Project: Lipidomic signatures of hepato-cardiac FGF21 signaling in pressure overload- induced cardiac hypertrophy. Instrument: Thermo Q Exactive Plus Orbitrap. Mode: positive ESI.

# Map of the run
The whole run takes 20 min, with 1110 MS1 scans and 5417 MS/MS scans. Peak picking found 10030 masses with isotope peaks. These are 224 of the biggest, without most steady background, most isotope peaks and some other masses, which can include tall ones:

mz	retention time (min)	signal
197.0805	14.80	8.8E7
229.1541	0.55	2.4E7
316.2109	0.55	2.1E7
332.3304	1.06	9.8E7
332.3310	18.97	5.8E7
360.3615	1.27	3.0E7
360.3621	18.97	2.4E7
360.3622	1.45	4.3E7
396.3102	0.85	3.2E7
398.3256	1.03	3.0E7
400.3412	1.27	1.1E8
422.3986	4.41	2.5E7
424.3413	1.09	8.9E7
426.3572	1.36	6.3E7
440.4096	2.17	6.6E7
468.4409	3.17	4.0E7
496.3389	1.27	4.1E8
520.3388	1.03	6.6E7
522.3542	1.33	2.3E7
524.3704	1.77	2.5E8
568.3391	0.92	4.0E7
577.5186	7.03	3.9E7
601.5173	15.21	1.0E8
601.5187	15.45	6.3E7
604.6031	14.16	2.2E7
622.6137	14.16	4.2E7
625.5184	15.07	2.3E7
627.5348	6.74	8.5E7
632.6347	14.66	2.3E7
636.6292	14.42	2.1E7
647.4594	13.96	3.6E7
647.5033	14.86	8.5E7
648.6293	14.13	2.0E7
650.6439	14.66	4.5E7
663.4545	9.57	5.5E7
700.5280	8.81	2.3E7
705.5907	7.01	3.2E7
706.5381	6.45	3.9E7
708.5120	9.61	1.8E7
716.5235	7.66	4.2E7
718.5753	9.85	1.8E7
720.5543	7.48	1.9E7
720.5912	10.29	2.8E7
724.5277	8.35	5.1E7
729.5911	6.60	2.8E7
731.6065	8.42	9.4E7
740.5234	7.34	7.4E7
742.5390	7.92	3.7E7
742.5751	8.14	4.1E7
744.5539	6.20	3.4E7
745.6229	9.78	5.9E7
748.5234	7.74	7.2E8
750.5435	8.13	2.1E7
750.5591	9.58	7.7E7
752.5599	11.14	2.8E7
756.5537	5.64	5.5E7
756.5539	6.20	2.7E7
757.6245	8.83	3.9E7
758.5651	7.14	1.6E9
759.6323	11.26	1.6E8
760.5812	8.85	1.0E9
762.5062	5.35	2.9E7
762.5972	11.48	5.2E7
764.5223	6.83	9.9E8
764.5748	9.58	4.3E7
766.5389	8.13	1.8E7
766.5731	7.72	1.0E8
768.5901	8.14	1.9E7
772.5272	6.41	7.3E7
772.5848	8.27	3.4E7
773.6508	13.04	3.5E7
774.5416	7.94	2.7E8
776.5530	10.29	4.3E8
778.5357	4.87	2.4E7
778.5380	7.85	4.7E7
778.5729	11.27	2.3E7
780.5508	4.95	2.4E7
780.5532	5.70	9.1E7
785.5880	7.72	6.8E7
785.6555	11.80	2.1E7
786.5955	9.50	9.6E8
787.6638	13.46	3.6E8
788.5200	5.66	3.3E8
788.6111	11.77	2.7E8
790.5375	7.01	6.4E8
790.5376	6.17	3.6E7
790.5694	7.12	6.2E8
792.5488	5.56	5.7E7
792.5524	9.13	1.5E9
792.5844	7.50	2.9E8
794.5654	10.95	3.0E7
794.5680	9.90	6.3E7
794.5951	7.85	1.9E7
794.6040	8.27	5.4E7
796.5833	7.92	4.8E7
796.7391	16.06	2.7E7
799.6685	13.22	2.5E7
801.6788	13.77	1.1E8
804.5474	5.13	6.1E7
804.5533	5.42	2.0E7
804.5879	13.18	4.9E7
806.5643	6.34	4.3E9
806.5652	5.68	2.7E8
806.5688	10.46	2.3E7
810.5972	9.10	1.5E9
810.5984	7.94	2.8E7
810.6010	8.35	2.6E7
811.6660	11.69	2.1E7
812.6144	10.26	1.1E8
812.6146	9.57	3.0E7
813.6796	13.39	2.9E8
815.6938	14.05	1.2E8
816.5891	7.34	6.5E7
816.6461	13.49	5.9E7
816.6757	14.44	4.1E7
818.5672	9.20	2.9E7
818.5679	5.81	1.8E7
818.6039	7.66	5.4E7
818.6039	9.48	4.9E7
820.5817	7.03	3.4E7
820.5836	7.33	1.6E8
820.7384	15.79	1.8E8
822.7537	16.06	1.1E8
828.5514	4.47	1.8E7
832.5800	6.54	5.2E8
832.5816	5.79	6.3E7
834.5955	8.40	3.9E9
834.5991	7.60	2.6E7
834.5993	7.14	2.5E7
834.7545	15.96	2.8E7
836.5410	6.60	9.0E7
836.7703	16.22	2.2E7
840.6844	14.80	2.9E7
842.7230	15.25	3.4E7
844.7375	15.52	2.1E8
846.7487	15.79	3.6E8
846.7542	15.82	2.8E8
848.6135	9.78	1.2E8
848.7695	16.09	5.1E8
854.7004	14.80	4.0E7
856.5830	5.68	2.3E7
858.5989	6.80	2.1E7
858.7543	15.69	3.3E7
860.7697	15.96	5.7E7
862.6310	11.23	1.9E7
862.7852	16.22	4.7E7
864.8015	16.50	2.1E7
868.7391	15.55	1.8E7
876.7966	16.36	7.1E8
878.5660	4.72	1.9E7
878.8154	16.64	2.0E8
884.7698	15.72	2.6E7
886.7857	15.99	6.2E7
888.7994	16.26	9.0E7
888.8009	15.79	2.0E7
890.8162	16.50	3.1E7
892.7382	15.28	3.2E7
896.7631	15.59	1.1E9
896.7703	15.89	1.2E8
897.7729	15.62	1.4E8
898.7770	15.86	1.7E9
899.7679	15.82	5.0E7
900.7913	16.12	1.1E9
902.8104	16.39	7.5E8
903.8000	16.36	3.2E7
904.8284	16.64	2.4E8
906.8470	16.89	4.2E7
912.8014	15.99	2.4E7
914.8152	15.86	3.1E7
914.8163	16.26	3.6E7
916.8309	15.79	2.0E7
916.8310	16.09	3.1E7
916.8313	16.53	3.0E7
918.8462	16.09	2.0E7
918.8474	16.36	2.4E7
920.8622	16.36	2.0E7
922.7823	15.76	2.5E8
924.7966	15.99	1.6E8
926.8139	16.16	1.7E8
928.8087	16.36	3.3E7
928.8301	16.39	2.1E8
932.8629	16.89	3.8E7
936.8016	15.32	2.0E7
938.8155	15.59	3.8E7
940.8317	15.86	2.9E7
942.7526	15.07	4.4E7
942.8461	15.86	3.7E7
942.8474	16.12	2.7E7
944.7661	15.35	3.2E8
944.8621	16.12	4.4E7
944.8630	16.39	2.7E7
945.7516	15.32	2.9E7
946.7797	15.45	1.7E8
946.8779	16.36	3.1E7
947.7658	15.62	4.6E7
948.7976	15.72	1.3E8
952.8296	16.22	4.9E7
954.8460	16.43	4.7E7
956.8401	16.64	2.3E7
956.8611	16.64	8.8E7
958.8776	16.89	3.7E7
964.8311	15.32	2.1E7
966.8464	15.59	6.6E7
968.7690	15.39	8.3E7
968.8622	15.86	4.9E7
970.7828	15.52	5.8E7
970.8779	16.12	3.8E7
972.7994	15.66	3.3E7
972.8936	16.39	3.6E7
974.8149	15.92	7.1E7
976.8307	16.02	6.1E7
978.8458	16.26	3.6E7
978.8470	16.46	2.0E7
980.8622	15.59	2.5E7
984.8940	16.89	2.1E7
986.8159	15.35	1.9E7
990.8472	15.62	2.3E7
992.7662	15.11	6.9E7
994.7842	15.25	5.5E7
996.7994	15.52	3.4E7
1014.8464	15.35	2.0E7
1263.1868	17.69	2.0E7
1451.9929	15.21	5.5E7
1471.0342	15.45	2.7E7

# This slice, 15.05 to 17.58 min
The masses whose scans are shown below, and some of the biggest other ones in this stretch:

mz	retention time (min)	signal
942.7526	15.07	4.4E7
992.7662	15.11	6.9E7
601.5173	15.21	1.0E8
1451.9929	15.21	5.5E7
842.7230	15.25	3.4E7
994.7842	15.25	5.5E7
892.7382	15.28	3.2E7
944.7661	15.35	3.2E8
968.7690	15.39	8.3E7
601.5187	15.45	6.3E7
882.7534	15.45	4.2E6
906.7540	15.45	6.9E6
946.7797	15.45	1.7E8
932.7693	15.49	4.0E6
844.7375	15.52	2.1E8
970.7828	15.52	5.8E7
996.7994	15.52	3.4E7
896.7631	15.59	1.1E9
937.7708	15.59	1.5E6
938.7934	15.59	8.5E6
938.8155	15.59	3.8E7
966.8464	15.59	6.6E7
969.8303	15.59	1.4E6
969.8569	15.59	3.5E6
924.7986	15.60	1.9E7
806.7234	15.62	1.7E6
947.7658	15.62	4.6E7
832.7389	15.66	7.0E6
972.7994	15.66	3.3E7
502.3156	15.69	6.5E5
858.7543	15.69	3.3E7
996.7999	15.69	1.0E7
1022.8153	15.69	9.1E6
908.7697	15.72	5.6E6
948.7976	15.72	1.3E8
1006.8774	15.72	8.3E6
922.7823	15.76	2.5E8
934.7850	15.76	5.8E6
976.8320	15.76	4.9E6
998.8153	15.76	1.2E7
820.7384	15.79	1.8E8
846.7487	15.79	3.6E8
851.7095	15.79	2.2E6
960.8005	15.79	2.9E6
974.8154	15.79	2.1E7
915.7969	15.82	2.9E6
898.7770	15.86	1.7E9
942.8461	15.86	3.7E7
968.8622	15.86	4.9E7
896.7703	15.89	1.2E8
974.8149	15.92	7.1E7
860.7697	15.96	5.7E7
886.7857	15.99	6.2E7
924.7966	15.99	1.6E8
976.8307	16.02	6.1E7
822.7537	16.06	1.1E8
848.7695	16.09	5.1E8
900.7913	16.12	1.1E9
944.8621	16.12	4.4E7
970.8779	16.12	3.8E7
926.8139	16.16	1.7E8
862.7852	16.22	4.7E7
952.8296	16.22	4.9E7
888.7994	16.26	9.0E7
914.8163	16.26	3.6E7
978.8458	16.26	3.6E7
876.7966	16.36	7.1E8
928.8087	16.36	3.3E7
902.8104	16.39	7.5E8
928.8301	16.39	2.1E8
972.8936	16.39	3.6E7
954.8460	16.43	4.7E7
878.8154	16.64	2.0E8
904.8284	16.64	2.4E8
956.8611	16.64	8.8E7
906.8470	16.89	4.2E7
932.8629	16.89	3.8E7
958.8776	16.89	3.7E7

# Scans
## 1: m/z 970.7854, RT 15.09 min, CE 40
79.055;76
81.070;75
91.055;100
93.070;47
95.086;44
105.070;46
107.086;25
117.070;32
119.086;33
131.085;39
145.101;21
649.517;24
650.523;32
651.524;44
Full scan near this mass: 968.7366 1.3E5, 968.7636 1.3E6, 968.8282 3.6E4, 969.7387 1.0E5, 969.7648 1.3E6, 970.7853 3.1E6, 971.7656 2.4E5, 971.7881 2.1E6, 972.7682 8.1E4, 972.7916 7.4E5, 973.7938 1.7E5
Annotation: The ion is C63H104NO6+.
Assigned peaks:
  79.055 C6H7+
  81.070 C6H9+
  91.055 C7H7+
  93.070 C7H9+
  95.086 C7H11+
  105.070 C8H9+
  107.086 C8H11+
  117.070 C9H9+
  119.086 C9H11+
  131.085 C10H11+
  145.101 C11H13+
  649.517 C43H69O4+
  651.524 C42H69NO4+•

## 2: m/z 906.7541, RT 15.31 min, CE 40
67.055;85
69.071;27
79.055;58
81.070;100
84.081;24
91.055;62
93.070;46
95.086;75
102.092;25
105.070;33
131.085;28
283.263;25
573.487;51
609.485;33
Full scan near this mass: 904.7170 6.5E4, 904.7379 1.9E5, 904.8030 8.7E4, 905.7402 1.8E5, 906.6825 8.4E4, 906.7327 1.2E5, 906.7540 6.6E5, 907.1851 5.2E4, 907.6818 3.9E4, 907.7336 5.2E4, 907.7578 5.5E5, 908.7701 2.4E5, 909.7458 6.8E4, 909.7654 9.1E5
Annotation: The ion is C58H100NO6+. Likely class: Glycerolipids.
Assigned peaks:
  67.055 C5H7+
  69.071 C5H9+
  79.055 C6H7+
  81.070 C6H9+
  91.055 C7H7+
  93.070 C7H9+
  95.086 C7H11+
  105.070 C8H9+
  131.085 C10H11+
  283.263 C18H35O2+
  573.487 C37H65O4+

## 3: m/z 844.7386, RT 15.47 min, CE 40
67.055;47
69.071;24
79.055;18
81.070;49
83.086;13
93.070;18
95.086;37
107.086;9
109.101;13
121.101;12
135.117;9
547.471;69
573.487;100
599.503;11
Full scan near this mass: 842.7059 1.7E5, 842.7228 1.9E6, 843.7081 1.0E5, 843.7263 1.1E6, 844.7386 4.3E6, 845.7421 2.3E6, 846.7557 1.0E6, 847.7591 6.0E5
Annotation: [M+NH4]+ of TG 50:4, C53H94O6 (rule-based lipid annotation).
Assigned peaks:
  67.055 C5H7+
  69.071 C5H9+
  79.055 C6H7+
  81.070 C6H9+
  83.086 C6H11+
  93.070 C7H9+
  95.086 C7H11+
  107.086 C8H11+
  109.101 C8H13+
  121.101 C9H13+
  135.117 C10H15+
  547.471 C35H63O4+
  573.487 C37H65O4+
  599.503 C39H67O4+

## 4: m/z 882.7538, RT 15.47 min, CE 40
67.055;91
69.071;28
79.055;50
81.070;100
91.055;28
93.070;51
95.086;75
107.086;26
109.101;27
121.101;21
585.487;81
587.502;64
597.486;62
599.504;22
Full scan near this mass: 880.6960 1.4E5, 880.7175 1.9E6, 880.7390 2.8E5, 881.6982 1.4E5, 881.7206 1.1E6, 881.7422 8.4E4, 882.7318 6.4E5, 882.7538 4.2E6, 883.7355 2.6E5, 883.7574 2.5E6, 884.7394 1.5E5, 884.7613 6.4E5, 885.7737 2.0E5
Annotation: triacylglycerol; TG 53:6; C56H96O6; [M+NH4]+.
Assigned peaks:
  67.055 C5H7+
  69.071 C5H9+
  79.055 C6H7+
  81.070 C6H9+
  91.055 C7H7+
  93.070 C7H9+
  95.086 C7H11+
  107.086 C8H11+
  109.101 C8H13+
  121.101 C9H13+
  585.487 C38H65O4+
  587.502 C38H67O4+
  597.486 C39H65O4+
  599.504 C39H67O4+

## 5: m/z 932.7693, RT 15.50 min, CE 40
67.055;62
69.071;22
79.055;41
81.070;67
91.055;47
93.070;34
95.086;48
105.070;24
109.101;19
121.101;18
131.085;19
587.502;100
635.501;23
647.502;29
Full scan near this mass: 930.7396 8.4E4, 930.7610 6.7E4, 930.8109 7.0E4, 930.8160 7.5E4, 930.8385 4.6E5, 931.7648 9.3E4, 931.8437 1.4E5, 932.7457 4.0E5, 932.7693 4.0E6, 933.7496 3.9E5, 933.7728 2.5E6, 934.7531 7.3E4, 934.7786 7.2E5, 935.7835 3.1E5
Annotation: [M+NH4]+ of TG 57:9, C60H98O6 (rule-based lipid annotation). Sum composition; the individual chains are not resolved.
Assigned peaks:
  67.055 C5H7+
  69.071 C5H9+
  79.055 C6H7+
  81.070 C6H9+
  91.055 C7H7+
  93.070 C7H9+
  95.086 C7H11+
  105.070 C8H9+
  109.101 C8H13+
  121.101 C9H13+
  131.085 C10H11+
  587.502 C38H67O4+
  647.502 C43H67O4+

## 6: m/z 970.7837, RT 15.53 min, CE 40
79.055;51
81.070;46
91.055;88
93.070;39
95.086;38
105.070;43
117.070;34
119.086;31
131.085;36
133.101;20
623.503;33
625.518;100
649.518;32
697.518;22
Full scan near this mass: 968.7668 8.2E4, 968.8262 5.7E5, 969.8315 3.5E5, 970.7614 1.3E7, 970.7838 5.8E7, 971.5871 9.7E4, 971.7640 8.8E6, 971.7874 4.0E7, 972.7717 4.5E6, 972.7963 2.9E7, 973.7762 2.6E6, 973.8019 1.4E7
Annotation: triacylglycerol; TG 60:11; C63H100O6; [M+NH4]+.
Assigned peaks:
  79.055 C6H7+
  81.070 C6H9+
  91.055 C7H7+
  93.070 C7H9+
  95.086 C7H11+
  105.070 C8H9+
  117.070 C9H9+
  119.086 C9H11+
  131.085 C10H11+
  133.101 C10H13+
  623.503 C41H67O4+
  625.518 C41H69O4+
  649.518 C43H69O4+
  697.518 C47H69O4+

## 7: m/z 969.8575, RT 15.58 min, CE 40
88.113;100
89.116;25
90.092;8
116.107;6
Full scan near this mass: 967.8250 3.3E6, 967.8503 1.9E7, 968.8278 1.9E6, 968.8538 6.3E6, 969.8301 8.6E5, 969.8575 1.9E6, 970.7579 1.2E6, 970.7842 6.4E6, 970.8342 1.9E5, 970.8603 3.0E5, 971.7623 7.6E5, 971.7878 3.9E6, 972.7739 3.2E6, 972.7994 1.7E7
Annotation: Ion formula probably C61H113N2O6+. This ion alone may not settle the call.
Assigned peaks:
  88.113 C5H14N+
  90.092 C4H12NO+
  116.107 C6H14NO+

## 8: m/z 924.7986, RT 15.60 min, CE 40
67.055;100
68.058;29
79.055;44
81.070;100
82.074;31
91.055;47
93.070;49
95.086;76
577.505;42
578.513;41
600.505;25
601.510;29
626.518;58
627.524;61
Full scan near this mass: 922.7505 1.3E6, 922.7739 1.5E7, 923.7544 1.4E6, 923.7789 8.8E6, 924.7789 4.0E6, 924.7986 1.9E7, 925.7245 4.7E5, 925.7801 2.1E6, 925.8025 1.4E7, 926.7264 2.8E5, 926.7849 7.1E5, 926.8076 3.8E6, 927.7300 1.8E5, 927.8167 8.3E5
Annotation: The ion is C59H106NO6+.
Assigned peaks:
  67.055 C5H7+
  79.055 C6H7+
  81.070 C6H9+
  91.055 C7H7+
  93.070 C7H9+
  95.086 C7H11+
  577.505 C36H67NO4+•
  578.513 C36H68NO4+
  601.510 C38H67NO4+•
  626.518 C40H68NO4+
  627.524 C40H69NO4+•

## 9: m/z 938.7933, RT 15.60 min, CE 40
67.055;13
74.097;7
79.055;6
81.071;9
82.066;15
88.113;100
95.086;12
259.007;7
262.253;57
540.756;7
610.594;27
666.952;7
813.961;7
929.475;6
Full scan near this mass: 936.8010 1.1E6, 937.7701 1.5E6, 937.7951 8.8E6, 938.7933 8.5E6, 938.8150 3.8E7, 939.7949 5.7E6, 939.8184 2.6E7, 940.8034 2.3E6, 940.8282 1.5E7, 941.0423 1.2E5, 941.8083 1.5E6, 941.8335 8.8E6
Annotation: Low-mass fragments fit 95.086 C7H11+, 88.113 C5H14N+, 82.066 C5H8N+, 81.071 C6H9+, 79.055 C6H7+, 74.097 C4H12N+, 67.055 C5H7+. The spectrum may be mixed.

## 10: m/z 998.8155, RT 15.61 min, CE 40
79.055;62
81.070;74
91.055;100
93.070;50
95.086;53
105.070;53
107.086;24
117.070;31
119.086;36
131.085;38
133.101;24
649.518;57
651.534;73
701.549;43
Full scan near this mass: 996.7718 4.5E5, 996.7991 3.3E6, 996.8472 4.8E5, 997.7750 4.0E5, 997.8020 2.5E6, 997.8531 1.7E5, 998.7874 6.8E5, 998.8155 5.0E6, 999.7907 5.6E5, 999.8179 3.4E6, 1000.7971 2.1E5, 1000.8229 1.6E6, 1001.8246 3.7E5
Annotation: Level 3: TG 62:11 | C65H104O6 | [M+NH4]+.
Assigned peaks:
  79.055 C6H7+
  81.070 C6H9+
  91.055 C7H7+
  93.070 C7H9+
  95.086 C7H11+
  105.070 C8H9+
  107.086 C8H11+
  117.070 C9H9+
  119.086 C9H11+
  131.085 C10H11+
  133.101 C10H13+
  649.518 C43H69O4+
  651.534 C43H71O4+
  701.549 C47H73O4+

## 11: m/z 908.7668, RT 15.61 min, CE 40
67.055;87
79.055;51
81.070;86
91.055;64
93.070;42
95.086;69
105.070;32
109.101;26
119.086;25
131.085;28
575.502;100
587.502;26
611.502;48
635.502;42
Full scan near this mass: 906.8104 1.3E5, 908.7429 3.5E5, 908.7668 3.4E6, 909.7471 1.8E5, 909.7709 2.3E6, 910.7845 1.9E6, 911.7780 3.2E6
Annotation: triacylglycerol; TG 55:7; C58H98O6; [M+NH4]+.
Assigned peaks:
  67.055 C5H7+
  79.055 C6H7+
  81.070 C6H9+
  91.055 C7H7+
  93.070 C7H9+
  95.086 C7H11+
  105.070 C8H9+
  109.101 C8H13+
  119.086 C9H11+
  131.085 C10H11+
  575.502 C37H67O4+
  587.502 C38H67O4+
  611.502 C40H67O4+
  635.502 C42H67O4+

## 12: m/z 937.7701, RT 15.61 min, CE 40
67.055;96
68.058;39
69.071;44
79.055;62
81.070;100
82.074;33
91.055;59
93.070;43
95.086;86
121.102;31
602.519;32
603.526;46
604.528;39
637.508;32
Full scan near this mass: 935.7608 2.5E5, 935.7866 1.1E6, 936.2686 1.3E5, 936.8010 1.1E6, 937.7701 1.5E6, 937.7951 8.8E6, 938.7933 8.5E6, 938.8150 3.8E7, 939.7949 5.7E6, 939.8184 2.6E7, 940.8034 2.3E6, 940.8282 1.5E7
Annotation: Low-mass fragments fit 121.102 C9H13+, 95.086 C7H11+, 93.070 C7H9+, 91.055 C7H7+, 81.070 C6H9+, 79.055 C6H7+, 69.071 C5H9+, 67.055 C5H7+. Possible markers: 91.055 (benzyl or tropylium). The spectrum may be mixed.

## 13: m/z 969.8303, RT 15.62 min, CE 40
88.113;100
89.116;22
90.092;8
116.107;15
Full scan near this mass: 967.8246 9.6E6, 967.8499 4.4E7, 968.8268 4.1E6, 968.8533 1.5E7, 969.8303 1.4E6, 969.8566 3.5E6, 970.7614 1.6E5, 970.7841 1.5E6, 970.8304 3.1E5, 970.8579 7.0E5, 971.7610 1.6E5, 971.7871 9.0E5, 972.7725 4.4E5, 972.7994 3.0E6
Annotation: Low-mass fragments fit 90.092 C4H12NO+, 88.113 C5H14N+. The spectrum may be mixed.

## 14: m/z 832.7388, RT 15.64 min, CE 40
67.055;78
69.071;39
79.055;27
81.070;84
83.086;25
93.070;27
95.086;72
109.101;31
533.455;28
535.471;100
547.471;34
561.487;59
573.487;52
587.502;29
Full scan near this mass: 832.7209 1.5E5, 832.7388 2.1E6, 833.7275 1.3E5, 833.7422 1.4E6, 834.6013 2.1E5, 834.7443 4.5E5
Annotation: [M+NH4]+ of TG 49:3, C52H94O6 (rule-based lipid annotation).
Assigned peaks:
  67.055 C5H7+
  69.071 C5H9+
  79.055 C6H7+
  81.070 C6H9+
  83.086 C6H11+
  93.070 C7H9+
  95.086 C7H11+
  109.101 C8H13+
  533.455 C34H61O4+
  535.471 C34H63O4+
  547.471 C35H63O4+
  561.487 C36H65O4+
  573.487 C37H65O4+
  587.502 C38H67O4+

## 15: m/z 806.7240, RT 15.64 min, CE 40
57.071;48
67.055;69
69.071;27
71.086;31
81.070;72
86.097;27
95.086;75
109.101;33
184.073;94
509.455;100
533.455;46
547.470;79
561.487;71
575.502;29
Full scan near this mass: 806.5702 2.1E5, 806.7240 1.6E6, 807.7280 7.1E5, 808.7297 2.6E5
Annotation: Formula only (level 4): ion C50H96NO6+; adduct uncertain.
Assigned peaks:
  57.071 C4H9+
  67.055 C5H7+
  69.071 C5H9+
  71.086 C5H11+
  81.070 C6H9+
  86.097 C5H12N+
  95.086 C7H11+
  109.101 C8H13+
  509.455 C32H61O4+
  533.455 C34H61O4+
  561.487 C36H65O4+
  575.502 C37H67O4+

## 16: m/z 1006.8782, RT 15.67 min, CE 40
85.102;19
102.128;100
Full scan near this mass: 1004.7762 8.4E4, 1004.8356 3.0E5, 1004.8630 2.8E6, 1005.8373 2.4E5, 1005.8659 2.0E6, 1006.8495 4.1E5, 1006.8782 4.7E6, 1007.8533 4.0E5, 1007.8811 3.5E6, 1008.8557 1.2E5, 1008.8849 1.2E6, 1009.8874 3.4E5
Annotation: Ion formula probably C65H116NO6+.
Assigned peaks:
  85.102 C6H13+

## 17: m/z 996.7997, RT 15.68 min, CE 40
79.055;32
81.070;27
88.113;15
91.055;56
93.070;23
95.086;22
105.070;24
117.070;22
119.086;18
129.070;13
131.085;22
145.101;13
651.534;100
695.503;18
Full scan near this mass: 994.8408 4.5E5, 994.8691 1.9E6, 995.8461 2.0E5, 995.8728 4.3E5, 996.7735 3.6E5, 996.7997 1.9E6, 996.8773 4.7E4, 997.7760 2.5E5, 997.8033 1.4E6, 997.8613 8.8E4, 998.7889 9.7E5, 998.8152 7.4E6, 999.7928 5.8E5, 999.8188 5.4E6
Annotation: Ion formula probably C65H106NO6+.
Assigned peaks:
  79.055 C6H7+
  81.070 C6H9+
  91.055 C7H7+
  93.070 C7H9+
  95.086 C7H11+
  105.070 C8H9+
  117.070 C9H9+
  119.086 C9H11+
  129.070 C10H9+
  131.085 C10H11+
  145.101 C11H13+
  651.534 C43H71O4+
  695.503 C47H67O4+

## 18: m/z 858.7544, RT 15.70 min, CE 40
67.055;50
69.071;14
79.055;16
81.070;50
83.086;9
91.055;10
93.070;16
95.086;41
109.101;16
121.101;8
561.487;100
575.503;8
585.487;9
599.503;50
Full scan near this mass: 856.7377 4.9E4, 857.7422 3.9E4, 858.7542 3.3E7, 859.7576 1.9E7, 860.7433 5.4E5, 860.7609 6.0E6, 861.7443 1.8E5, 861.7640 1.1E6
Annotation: Lipid: TG 51:4 (C54H96O6, [M+NH4]+).
Assigned peaks:
  67.055 C5H7+
  69.071 C5H9+
  79.055 C6H7+
  81.070 C6H9+
  83.086 C6H11+
  91.055 C7H7+
  93.070 C7H9+
  95.086 C7H11+
  109.101 C8H13+
  121.101 C9H13+
  561.487 C36H65O4+
  575.503 C37H67O4+
  585.487 C38H65O4+
  599.503 C39H67O4+

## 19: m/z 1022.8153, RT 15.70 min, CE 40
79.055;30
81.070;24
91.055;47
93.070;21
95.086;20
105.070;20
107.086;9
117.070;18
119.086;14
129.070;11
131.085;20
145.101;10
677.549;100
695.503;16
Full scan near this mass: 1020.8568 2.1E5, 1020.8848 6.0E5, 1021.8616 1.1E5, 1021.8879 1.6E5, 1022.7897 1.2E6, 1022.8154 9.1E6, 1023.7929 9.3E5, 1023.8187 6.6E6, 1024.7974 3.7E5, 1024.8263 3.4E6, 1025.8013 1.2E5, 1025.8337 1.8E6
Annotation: Ion formula probably C67H108NO6+.
Assigned peaks:
  79.055 C6H7+
  81.070 C6H9+
  91.055 C7H7+
  93.070 C7H9+
  95.086 C7H11+
  105.070 C8H9+
  107.086 C8H11+
  117.070 C9H9+
  119.086 C9H11+
  129.070 C10H9+
  131.085 C10H11+
  145.101 C11H13+
  677.549 C45H73O4+
  695.503 C47H67O4+

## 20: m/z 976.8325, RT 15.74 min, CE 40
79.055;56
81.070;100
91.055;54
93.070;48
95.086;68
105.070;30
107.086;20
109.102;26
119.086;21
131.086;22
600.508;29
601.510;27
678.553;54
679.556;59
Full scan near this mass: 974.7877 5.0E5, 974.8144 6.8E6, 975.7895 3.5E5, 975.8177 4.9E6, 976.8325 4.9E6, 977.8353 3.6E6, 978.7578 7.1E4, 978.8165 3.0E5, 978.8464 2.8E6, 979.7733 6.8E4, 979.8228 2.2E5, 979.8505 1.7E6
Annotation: Low-mass fragments fit 131.086 C10H11+, 119.086 C9H11+, 109.102 C8H13+, 107.086 C8H11+, 105.070 C8H9+, 95.086 C7H11+, 93.070 C7H9+, 91.055 C7H7+, 81.070 C6H9+, 79.055 C6H7+. Possible markers: 91.055 (benzyl or tropylium).

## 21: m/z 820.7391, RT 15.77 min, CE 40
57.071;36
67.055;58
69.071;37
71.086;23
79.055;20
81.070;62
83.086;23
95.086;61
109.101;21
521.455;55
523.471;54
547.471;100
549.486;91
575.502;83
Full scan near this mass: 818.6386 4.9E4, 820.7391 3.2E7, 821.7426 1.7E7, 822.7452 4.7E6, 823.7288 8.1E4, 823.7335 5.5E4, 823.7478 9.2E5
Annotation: Lipid: TG 48:2 (C51H94O6, [M+NH4]+). Only the total of carbons and double bonds is known.
Assigned peaks:
  57.071 C4H9+
  67.055 C5H7+
  69.071 C5H9+
  71.086 C5H11+
  79.055 C6H7+
  81.070 C6H9+
  83.086 C6H11+
  95.086 C7H11+
  109.101 C8H13+
  521.455 C33H61O4+
  523.471 C33H63O4+
  547.471 C35H63O4+
  549.486 C35H65O4+
  575.502 C37H67O4+

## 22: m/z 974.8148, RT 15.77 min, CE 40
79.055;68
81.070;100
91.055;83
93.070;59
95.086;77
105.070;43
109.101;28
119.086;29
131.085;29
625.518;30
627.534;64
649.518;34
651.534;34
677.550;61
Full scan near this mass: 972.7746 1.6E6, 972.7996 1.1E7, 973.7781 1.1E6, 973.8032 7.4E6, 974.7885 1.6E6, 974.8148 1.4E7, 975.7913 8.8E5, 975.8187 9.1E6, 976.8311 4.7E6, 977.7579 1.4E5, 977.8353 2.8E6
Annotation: [M+NH4]+ of TG 60:9, C63H104O6 (rule-based lipid annotation).
Assigned peaks:
  79.055 C6H7+
  81.070 C6H9+
  91.055 C7H7+
  93.070 C7H9+
  95.086 C7H11+
  105.070 C8H9+
  109.101 C8H13+
  119.086 C9H11+
  131.085 C10H11+
  625.518 C41H69O4+
  627.534 C41H71O4+
  649.518 C43H69O4+
  651.534 C43H71O4+
  677.550 C45H73O4+

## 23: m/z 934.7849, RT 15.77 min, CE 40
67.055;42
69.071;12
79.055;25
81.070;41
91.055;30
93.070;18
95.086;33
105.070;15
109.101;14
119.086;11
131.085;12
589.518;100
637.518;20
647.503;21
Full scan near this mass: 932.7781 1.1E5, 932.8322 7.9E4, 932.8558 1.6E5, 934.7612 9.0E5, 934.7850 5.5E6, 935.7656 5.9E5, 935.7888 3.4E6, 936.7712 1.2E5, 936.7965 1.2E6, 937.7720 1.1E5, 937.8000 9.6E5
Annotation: Level 3: TG 57:8 | C60H100O6 | [M+NH4]+.
Assigned peaks:
  67.055 C5H7+
  69.071 C5H9+
  79.055 C6H7+
  81.070 C6H9+
  91.055 C7H7+
  93.070 C7H9+
  95.086 C7H11+
  105.070 C8H9+
  109.101 C8H13+
  119.086 C9H11+
  131.085 C10H11+
  589.518 C38H69O4+
  637.518 C42H69O4+
  647.503 C43H67O4+

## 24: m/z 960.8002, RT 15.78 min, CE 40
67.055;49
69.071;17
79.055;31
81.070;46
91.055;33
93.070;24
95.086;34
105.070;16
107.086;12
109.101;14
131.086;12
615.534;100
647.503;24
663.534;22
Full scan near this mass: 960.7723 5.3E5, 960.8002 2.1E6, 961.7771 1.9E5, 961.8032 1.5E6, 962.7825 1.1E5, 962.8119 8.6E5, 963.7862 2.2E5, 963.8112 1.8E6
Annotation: Ion C62H106NO6+, likely [M+NH4]+ of C62H102O6; structure open.
Assigned peaks:
  67.055 C5H7+
  69.071 C5H9+
  79.055 C6H7+
  81.070 C6H9+
  91.055 C7H7+
  93.070 C7H9+
  95.086 C7H11+
  105.070 C8H9+
  107.086 C8H11+
  109.101 C8H13+
  131.086 C10H11+
  615.534 C40H71O4+
  647.503 C43H67O4+
  663.534 C44H71O4+

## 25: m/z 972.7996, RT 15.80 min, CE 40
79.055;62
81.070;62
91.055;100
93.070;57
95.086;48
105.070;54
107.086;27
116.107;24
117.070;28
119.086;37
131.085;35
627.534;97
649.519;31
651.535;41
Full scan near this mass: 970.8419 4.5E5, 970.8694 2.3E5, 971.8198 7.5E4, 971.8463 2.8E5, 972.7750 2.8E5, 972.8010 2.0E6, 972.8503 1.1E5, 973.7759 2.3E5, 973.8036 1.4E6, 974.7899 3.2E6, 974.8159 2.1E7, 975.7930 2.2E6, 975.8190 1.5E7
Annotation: The ion is C63H106NO6+.
Assigned peaks:
  79.055 C6H7+
  81.070 C6H9+
  91.055 C7H7+
  93.070 C7H9+
  95.086 C7H11+
  105.070 C8H9+
  107.086 C8H11+
  117.070 C9H9+
  119.086 C9H11+
  131.085 C10H11+
  627.534 C41H71O4+
  649.519 C43H69O4+
  651.535 C43H71O4+

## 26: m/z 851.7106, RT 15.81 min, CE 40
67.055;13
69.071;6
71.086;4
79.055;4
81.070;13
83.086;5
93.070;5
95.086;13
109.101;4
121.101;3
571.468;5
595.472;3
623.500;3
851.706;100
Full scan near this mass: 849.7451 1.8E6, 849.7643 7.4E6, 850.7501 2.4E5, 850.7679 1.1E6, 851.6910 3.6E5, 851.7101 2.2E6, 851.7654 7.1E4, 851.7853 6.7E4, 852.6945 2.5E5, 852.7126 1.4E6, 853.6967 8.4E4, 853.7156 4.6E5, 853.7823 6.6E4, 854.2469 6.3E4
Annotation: Ion C53H96NaO6+, likely [M+Na]+ of C53H96O6; structure open. Likely class: Glycerolipids.
Assigned peaks:
  67.055 C5H7+
  69.071 C5H9+
  71.086 C5H11+
  79.055 C6H7+
  81.070 C6H9+
  83.086 C6H11+
  93.070 C7H9+
  95.086 C7H11+
  109.101 C8H13+
  121.101 C9H13+
  571.468 C35H64NaO4+
  595.472 C37H64NaO4+
  623.500 C39H68NaO4+
  851.706 C53H96NaO6+ (precursor)

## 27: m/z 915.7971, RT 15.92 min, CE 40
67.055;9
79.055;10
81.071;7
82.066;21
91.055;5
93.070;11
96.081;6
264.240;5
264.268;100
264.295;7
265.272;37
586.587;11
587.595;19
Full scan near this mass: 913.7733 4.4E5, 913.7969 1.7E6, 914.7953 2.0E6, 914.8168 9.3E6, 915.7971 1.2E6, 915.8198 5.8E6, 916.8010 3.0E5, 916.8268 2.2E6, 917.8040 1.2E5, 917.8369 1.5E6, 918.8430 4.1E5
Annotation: Low-mass fragments fit 96.081 C6H10N+, 93.070 C7H9+, 82.066 C5H8N+, 81.071 C6H9+, 79.055 C6H7+, 67.055 C5H7+. The spectrum may be mixed.

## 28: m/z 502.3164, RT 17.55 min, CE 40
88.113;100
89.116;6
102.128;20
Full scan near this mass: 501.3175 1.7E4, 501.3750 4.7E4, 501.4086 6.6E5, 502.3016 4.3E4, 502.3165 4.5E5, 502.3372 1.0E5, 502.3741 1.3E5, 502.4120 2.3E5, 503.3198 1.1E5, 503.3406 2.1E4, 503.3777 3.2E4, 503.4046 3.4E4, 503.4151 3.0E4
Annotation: Ion formula probably C29H44NO6+. The call may need more than this one scan. The spectrum may be mixed.

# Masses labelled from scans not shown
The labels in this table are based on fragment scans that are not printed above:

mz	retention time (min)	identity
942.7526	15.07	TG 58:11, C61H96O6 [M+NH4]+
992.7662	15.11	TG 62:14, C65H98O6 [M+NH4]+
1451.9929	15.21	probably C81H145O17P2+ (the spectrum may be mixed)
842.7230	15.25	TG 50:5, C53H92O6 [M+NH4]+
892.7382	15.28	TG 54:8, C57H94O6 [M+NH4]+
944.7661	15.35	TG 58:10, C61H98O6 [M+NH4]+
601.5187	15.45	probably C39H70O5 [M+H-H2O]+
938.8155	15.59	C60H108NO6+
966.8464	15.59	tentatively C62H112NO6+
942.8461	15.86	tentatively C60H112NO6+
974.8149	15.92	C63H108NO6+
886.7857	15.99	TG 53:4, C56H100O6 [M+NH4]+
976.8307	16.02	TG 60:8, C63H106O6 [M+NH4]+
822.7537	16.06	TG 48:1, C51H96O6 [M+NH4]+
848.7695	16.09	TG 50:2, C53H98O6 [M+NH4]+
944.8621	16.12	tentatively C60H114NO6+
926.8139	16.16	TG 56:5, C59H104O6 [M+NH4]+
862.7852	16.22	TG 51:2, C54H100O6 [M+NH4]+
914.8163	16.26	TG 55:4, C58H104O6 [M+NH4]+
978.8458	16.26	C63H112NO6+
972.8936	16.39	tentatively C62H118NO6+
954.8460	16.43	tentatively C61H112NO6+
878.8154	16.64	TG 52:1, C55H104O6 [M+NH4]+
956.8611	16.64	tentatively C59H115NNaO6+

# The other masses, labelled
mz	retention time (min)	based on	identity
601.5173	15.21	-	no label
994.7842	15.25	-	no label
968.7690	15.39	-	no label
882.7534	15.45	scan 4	TG 53:6, C56H96O6 [M+NH4]+
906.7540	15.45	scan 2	C58H100NO6+
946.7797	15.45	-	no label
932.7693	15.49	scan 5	TG 57:9, C60H98O6 [M+NH4]+
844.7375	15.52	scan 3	TG 50:4, C53H94O6 [M+NH4]+
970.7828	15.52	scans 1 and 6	TG 60:11, C63H100O6 [M+NH4]+
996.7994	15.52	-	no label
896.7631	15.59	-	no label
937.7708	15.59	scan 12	no label
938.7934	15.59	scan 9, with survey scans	probably an isotope peak of 937.7957
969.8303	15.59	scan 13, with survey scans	probably an isotope peak of 966.8215
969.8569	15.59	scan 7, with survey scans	probably an isotope peak of 966.8464, and not the ion that its scan alone suggests
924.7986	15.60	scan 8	C59H106NO6+
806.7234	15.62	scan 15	C50H96NO6+
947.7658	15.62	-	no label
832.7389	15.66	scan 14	TG 49:3, C52H94O6 [M+NH4]+
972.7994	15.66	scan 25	C63H106NO6+
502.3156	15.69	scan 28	tentatively C29H44NO6+ (the spectrum may be mixed)
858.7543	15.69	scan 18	TG 51:4, C54H96O6 [M+NH4]+
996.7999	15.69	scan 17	tentatively C65H106NO6+
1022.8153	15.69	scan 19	tentatively C67H108NO6+
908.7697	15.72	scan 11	TG 55:7, C58H98O6 [M+NH4]+
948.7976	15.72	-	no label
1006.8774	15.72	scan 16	tentatively C65H116NO6+
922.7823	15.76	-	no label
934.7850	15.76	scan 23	TG 57:8, C60H100O6 [M+NH4]+
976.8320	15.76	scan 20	no label
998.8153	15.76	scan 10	TG 62:11, C65H104O6 [M+NH4]+
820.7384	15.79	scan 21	TG 48:2, C51H94O6 [M+NH4]+
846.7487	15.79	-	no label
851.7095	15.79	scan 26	probably C53H96O6 [M+Na]+
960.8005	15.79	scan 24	probably C62H102O6 [M+NH4]+
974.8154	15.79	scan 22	TG 60:9, C63H104O6 [M+NH4]+
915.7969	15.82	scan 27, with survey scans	probably an isotope peak of 913.7934
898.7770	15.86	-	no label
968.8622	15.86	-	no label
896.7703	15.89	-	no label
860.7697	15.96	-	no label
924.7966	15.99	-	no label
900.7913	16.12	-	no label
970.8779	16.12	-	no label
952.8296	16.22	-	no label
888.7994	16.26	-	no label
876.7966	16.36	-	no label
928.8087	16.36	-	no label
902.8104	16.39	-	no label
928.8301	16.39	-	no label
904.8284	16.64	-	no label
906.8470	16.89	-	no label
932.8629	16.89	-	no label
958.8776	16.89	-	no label